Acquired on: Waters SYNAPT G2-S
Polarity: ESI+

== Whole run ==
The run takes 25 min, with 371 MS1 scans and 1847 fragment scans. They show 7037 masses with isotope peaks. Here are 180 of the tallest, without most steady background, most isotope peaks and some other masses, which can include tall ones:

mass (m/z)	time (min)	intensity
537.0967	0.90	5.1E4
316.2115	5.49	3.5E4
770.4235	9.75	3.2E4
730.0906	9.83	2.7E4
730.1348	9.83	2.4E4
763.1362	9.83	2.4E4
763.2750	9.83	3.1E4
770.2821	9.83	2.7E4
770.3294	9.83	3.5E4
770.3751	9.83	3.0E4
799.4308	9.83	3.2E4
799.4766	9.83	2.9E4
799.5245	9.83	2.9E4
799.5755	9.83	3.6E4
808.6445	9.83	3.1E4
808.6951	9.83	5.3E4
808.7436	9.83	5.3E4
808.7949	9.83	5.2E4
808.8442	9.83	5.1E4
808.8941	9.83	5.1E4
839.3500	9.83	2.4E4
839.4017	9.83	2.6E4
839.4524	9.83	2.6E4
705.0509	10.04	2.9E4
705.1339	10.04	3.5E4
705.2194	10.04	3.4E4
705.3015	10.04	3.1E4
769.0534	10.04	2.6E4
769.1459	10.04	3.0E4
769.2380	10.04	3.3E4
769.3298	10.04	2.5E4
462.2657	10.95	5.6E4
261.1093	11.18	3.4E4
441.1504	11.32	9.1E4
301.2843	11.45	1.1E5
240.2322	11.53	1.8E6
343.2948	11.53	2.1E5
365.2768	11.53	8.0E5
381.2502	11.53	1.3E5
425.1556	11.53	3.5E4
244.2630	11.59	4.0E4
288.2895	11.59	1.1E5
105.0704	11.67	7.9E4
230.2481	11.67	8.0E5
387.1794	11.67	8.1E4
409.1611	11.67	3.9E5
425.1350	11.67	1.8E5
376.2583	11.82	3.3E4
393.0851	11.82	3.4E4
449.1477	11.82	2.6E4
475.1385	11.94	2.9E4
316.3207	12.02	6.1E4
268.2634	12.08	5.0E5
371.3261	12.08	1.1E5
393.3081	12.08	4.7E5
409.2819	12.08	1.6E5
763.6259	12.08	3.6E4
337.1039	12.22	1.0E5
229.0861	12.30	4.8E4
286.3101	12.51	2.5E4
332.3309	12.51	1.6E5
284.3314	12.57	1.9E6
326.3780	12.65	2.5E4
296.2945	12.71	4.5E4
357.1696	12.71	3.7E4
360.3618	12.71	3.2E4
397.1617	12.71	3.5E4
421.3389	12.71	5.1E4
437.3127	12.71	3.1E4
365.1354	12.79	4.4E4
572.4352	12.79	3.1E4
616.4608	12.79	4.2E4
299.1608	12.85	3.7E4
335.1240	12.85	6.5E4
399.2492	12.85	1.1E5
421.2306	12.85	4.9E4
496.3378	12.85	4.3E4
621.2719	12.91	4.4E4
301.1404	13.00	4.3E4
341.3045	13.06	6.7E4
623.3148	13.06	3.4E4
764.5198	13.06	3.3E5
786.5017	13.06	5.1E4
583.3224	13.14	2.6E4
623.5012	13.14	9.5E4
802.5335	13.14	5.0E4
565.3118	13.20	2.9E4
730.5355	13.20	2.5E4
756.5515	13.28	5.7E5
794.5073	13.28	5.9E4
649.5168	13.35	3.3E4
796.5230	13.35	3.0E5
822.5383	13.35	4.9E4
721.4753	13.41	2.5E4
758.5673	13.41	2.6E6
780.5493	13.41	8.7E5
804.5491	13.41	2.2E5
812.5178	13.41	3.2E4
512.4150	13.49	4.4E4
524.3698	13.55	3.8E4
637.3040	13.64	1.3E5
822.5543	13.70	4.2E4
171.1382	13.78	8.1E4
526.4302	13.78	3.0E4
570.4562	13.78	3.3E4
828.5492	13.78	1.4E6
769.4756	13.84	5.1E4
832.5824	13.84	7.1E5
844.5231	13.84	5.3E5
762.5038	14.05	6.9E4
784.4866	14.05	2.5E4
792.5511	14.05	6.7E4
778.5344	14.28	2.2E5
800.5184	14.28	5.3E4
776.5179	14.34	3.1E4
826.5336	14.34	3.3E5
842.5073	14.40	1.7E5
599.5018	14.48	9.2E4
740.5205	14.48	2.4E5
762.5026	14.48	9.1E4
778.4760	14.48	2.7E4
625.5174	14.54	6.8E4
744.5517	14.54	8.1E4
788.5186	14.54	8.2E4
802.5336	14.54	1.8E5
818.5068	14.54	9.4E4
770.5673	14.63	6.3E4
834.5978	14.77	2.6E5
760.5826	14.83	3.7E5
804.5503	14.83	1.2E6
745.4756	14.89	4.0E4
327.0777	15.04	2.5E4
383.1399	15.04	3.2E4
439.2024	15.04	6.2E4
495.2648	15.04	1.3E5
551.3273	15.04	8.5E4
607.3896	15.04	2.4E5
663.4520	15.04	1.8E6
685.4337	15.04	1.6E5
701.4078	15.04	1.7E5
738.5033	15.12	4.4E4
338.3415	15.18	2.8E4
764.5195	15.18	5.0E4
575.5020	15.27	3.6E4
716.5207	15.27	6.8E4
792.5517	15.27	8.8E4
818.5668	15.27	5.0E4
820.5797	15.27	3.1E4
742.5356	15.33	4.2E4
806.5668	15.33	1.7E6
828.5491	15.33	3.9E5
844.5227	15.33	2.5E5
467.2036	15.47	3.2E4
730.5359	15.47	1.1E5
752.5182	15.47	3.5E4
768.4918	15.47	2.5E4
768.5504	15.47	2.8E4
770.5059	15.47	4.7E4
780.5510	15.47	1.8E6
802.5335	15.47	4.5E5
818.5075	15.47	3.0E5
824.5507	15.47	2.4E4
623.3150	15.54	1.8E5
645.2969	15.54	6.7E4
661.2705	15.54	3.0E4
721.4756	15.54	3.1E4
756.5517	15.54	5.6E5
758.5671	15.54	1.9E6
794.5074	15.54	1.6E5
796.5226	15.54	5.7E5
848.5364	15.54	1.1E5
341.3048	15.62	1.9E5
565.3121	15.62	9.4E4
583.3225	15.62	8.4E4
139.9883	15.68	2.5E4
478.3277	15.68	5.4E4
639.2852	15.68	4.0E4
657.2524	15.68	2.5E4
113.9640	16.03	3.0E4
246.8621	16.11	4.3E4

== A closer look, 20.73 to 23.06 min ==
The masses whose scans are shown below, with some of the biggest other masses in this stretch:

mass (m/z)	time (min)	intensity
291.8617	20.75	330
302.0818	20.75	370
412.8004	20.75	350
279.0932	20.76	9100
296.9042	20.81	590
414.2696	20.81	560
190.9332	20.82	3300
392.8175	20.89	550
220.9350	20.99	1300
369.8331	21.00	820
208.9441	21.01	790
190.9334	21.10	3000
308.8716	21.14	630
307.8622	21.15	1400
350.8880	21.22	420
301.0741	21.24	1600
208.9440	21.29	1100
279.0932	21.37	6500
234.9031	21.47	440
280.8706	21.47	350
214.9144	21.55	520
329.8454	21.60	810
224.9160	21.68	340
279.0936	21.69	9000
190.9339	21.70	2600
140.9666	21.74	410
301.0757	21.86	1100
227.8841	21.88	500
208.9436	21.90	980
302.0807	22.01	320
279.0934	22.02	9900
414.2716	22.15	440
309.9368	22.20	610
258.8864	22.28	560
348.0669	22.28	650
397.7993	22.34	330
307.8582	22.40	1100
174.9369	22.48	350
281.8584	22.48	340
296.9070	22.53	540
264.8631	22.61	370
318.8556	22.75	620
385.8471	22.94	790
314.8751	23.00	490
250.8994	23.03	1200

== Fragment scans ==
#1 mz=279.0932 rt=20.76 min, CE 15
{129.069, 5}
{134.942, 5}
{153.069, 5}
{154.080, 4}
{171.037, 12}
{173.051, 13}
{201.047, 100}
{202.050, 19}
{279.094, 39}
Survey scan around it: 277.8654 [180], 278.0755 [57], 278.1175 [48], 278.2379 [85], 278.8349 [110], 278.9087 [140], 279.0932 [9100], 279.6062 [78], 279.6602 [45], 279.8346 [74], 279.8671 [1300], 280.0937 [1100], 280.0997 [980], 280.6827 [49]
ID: [M+H]+ of C18H15OP; best candidate, uncertain: Triphenylphosphine oxide, O=P(c1ccccc1)(c1ccccc1)c1ccccc1. Estimated probability 0.58. Class: Benzene and substituted derivatives. This scan alone may not settle the call.
Annotated peaks: 201.047 C12H10OP+ (C6H6 lost) | 279.094 C18H16OP+ precursor
Ranked candidates for C18H15OP [M+H]+: Triphenylphosphine oxide, O=P(c1ccccc1)(c1ccccc1)c1ccccc1: 0.58 | 4-diphenylphosphanylphenol, Oc1ccc(P(c2ccccc2)c2ccccc2)cc1: 0.03 | not listed: 0.39

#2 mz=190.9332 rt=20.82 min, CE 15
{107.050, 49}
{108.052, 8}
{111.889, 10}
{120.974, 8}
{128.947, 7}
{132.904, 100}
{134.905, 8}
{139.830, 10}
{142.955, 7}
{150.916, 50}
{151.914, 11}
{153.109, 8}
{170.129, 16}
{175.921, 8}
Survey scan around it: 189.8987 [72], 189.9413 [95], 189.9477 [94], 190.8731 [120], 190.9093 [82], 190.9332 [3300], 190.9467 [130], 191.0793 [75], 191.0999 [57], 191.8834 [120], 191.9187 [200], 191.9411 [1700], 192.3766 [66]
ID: Reads as inorganic or metal-containing ion. This scan alone may not settle the call. Estimated probability 0.78.

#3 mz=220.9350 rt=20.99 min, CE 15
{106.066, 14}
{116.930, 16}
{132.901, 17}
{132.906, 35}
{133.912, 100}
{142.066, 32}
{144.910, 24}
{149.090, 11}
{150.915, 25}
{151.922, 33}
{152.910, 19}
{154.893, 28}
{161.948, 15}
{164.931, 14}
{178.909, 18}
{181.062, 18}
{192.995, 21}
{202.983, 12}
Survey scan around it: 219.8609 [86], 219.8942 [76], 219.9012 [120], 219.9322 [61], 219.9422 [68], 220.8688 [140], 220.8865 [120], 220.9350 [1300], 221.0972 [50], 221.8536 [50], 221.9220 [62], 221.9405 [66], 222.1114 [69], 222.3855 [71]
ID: Unknown.

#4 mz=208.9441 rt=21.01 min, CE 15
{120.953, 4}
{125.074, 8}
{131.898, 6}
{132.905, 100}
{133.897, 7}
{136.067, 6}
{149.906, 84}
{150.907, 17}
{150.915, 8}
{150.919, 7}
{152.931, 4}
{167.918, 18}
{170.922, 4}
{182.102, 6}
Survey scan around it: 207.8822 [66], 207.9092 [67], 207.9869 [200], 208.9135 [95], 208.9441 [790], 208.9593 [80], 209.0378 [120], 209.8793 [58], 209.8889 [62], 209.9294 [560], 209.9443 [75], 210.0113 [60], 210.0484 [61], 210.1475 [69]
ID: Reads as inorganic or metal-containing ion. Estimated probability 0.80. The spectrum may be mixed.

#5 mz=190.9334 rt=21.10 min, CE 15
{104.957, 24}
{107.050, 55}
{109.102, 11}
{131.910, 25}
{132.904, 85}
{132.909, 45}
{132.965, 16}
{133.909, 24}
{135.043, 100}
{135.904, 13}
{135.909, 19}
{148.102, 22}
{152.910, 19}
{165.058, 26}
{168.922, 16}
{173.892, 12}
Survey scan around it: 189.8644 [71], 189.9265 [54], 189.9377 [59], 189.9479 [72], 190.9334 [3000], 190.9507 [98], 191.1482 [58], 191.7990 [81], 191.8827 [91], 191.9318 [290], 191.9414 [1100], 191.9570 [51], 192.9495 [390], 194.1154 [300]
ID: Reads as inorganic or metal-containing ion. This scan alone may not settle the call. Estimated probability 0.76.

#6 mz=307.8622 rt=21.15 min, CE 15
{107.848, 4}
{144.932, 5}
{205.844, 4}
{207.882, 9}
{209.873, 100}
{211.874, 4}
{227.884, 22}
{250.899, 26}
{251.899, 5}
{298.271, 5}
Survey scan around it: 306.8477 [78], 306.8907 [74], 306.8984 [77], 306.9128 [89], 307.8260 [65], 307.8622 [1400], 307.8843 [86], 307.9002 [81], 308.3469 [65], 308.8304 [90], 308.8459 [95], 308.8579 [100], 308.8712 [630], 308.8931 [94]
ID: Reads as inorganic or metal-containing ion. Estimated probability 0.80.

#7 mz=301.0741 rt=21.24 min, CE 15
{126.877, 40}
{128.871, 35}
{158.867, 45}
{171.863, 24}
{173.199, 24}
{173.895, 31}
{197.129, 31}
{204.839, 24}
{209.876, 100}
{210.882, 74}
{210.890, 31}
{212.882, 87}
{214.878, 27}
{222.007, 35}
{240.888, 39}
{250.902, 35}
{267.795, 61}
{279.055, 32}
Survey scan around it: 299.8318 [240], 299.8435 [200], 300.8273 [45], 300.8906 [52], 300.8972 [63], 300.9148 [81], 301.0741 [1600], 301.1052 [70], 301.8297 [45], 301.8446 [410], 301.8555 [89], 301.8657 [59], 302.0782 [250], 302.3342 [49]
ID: The ion is C18H15NaOP+. This ion alone may not settle the call. Much of the strong signal is not assigned to this ion.

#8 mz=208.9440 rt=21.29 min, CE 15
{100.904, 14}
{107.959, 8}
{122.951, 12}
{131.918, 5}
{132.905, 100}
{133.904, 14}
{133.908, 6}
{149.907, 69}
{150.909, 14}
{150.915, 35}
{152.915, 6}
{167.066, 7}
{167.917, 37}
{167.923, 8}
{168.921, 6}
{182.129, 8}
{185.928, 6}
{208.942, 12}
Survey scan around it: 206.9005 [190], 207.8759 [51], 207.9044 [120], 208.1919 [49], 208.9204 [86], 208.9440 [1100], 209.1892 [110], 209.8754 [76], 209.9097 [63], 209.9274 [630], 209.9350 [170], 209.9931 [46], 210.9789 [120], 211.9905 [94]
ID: Reads as inorganic or metal-containing ion. Estimated probability 0.80.

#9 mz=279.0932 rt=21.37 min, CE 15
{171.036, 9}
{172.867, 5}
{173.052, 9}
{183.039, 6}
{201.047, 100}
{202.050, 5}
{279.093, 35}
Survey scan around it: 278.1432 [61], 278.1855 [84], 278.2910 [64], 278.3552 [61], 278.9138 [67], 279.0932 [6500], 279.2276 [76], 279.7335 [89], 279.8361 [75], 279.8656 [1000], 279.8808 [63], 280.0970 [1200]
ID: [M+H]+ of C18H15OP; best candidate, uncertain: Triphenylphosphine oxide, O=P(c1ccccc1)(c1ccccc1)c1ccccc1. Estimated probability 0.70. Class: Benzene and substituted derivatives. This scan alone may not settle the call.
Annotated peaks: 201.047 C12H10OP+ (C6H6 lost) | 279.093 C18H16OP+ precursor
Ranked candidates for C18H15OP [M+H]+: Triphenylphosphine oxide, O=P(c1ccccc1)(c1ccccc1)c1ccccc1: 0.70 | not listed: 0.30

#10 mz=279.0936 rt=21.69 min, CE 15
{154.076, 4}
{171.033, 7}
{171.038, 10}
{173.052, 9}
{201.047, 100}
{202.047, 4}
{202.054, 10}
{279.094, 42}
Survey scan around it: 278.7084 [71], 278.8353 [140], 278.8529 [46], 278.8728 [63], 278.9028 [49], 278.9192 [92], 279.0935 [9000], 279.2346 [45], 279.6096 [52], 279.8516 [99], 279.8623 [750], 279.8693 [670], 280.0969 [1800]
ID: [M+H]+ of C18H15OP; best candidate, uncertain: Triphenylphosphine oxide, O=P(c1ccccc1)(c1ccccc1)c1ccccc1. Estimated probability 0.54. Class: Benzene and substituted derivatives. This scan alone may not settle the call.
Annotated peaks: 201.047 C12H10OP+ (C6H6 lost) | 279.094 C18H16OP+ precursor
Ranked candidates for C18H15OP [M+H]+: Triphenylphosphine oxide, O=P(c1ccccc1)(c1ccccc1)c1ccccc1: 0.54 | not listed: 0.46

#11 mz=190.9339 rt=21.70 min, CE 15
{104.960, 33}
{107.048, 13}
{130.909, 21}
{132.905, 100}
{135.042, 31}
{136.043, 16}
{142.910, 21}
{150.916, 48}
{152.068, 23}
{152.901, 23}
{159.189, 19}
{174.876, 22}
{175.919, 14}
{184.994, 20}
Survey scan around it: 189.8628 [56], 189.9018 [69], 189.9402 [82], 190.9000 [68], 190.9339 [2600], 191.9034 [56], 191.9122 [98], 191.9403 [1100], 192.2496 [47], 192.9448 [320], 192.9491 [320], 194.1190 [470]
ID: Reads as inorganic or metal-containing ion. This scan alone may not settle the call. Estimated probability 0.78.

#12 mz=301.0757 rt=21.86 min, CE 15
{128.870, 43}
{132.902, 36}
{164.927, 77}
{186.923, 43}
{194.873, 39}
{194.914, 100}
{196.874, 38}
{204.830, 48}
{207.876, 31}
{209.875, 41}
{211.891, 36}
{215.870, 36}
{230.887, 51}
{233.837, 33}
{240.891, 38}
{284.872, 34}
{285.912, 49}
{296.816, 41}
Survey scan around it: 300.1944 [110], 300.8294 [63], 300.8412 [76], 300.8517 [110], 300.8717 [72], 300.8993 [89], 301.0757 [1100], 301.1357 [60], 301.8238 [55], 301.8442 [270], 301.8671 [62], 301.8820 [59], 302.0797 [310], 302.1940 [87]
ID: The ion is C18H15NaOP+. This ion alone may not settle the call. Much of the strong signal is not assigned to this ion.

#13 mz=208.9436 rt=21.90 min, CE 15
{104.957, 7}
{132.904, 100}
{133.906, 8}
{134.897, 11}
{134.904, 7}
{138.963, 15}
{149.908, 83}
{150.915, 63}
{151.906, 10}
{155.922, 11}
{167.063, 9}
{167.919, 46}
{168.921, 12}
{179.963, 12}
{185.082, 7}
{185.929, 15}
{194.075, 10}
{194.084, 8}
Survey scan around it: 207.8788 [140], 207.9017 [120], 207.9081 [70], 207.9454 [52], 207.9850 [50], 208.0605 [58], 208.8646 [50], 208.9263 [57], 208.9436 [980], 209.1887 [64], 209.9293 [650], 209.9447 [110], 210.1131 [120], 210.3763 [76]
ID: Reads as inorganic or metal-containing ion. Estimated probability 0.80.

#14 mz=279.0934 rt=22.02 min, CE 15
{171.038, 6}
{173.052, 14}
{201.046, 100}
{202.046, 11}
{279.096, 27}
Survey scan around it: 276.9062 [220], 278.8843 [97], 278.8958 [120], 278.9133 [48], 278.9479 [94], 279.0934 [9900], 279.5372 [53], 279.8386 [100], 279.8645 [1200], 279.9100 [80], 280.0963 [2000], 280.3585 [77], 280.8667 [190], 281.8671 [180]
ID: [M+H]+ of C18H15OP; best candidate, uncertain: Triphenylphosphine oxide, O=P(c1ccccc1)(c1ccccc1)c1ccccc1. This scan alone may not settle the call. Estimated probability 0.58.
Annotated peaks: 201.046 C12H10OP+ (C6H6 lost) | 279.096 C18H16OP+ precursor
Ranked candidates for C18H15OP [M+H]+: Triphenylphosphine oxide, O=P(c1ccccc1)(c1ccccc1)c1ccccc1: 0.58 | not listed: 0.42

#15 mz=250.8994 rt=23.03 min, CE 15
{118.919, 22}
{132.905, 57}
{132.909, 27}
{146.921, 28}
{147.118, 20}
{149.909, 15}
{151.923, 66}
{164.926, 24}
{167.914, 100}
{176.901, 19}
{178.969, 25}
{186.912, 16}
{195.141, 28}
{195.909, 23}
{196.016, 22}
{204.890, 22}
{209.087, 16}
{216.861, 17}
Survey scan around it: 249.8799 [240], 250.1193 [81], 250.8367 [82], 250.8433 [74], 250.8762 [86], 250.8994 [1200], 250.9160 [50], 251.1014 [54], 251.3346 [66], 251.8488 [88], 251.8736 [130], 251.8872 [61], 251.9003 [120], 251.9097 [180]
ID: Neutral losses: C2H2O3 to 176.901.

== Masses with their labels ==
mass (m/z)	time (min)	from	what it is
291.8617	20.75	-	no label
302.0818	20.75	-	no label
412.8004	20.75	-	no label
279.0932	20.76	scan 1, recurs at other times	tentatively Triphenylphosphine oxide, C18H15OP [M+H]+, usually a lab contaminant (perhaps background, or a peak's tail)
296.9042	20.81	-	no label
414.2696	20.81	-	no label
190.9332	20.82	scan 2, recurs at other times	probably an inorganic or metal-containing ion (perhaps background, or a peak's tail)
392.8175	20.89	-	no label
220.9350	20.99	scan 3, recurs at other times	no label (perhaps background, or a peak's tail)
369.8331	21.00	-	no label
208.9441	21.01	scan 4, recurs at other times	probably an inorganic or metal-containing ion (perhaps background, or a peak's tail)
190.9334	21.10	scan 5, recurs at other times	probably an inorganic or metal-containing ion (perhaps background, or a peak's tail)
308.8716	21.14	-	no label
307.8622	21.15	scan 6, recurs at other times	probably an inorganic or metal-containing ion (perhaps background, or a peak's tail)
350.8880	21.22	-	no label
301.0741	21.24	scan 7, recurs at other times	probably C18H15NaOP+ (the spectrum may be mixed) (perhaps background, or a peak's tail)
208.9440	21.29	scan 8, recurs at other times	probably an inorganic or metal-containing ion (perhaps background, or a peak's tail)
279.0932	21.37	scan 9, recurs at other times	tentatively Triphenylphosphine oxide, C18H15OP [M+H]+, usually a lab contaminant (perhaps background, or a peak's tail)
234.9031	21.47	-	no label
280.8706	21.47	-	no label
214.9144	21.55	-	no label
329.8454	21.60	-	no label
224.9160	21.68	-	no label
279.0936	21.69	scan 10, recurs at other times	tentatively Triphenylphosphine oxide, C18H15OP [M+H]+, usually a lab contaminant (perhaps background, or a peak's tail)
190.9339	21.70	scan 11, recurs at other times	probably an inorganic or metal-containing ion (perhaps background, or a peak's tail)
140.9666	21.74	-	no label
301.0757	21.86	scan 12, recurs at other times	probably C18H15NaOP+ (the spectrum may be mixed) (perhaps background, or a peak's tail)
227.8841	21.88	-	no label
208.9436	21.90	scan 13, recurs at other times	probably an inorganic or metal-containing ion (perhaps background, or a peak's tail)
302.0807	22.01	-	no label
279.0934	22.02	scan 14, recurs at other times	tentatively Triphenylphosphine oxide, C18H15OP [M+H]+, usually a lab contaminant (perhaps background, or a peak's tail)
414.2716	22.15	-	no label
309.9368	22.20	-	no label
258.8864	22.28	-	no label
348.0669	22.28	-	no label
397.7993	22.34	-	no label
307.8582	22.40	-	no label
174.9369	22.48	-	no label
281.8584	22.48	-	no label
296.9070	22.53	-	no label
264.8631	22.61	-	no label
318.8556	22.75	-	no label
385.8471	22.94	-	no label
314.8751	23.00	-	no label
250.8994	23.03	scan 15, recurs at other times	no label (perhaps background, or a peak's tail)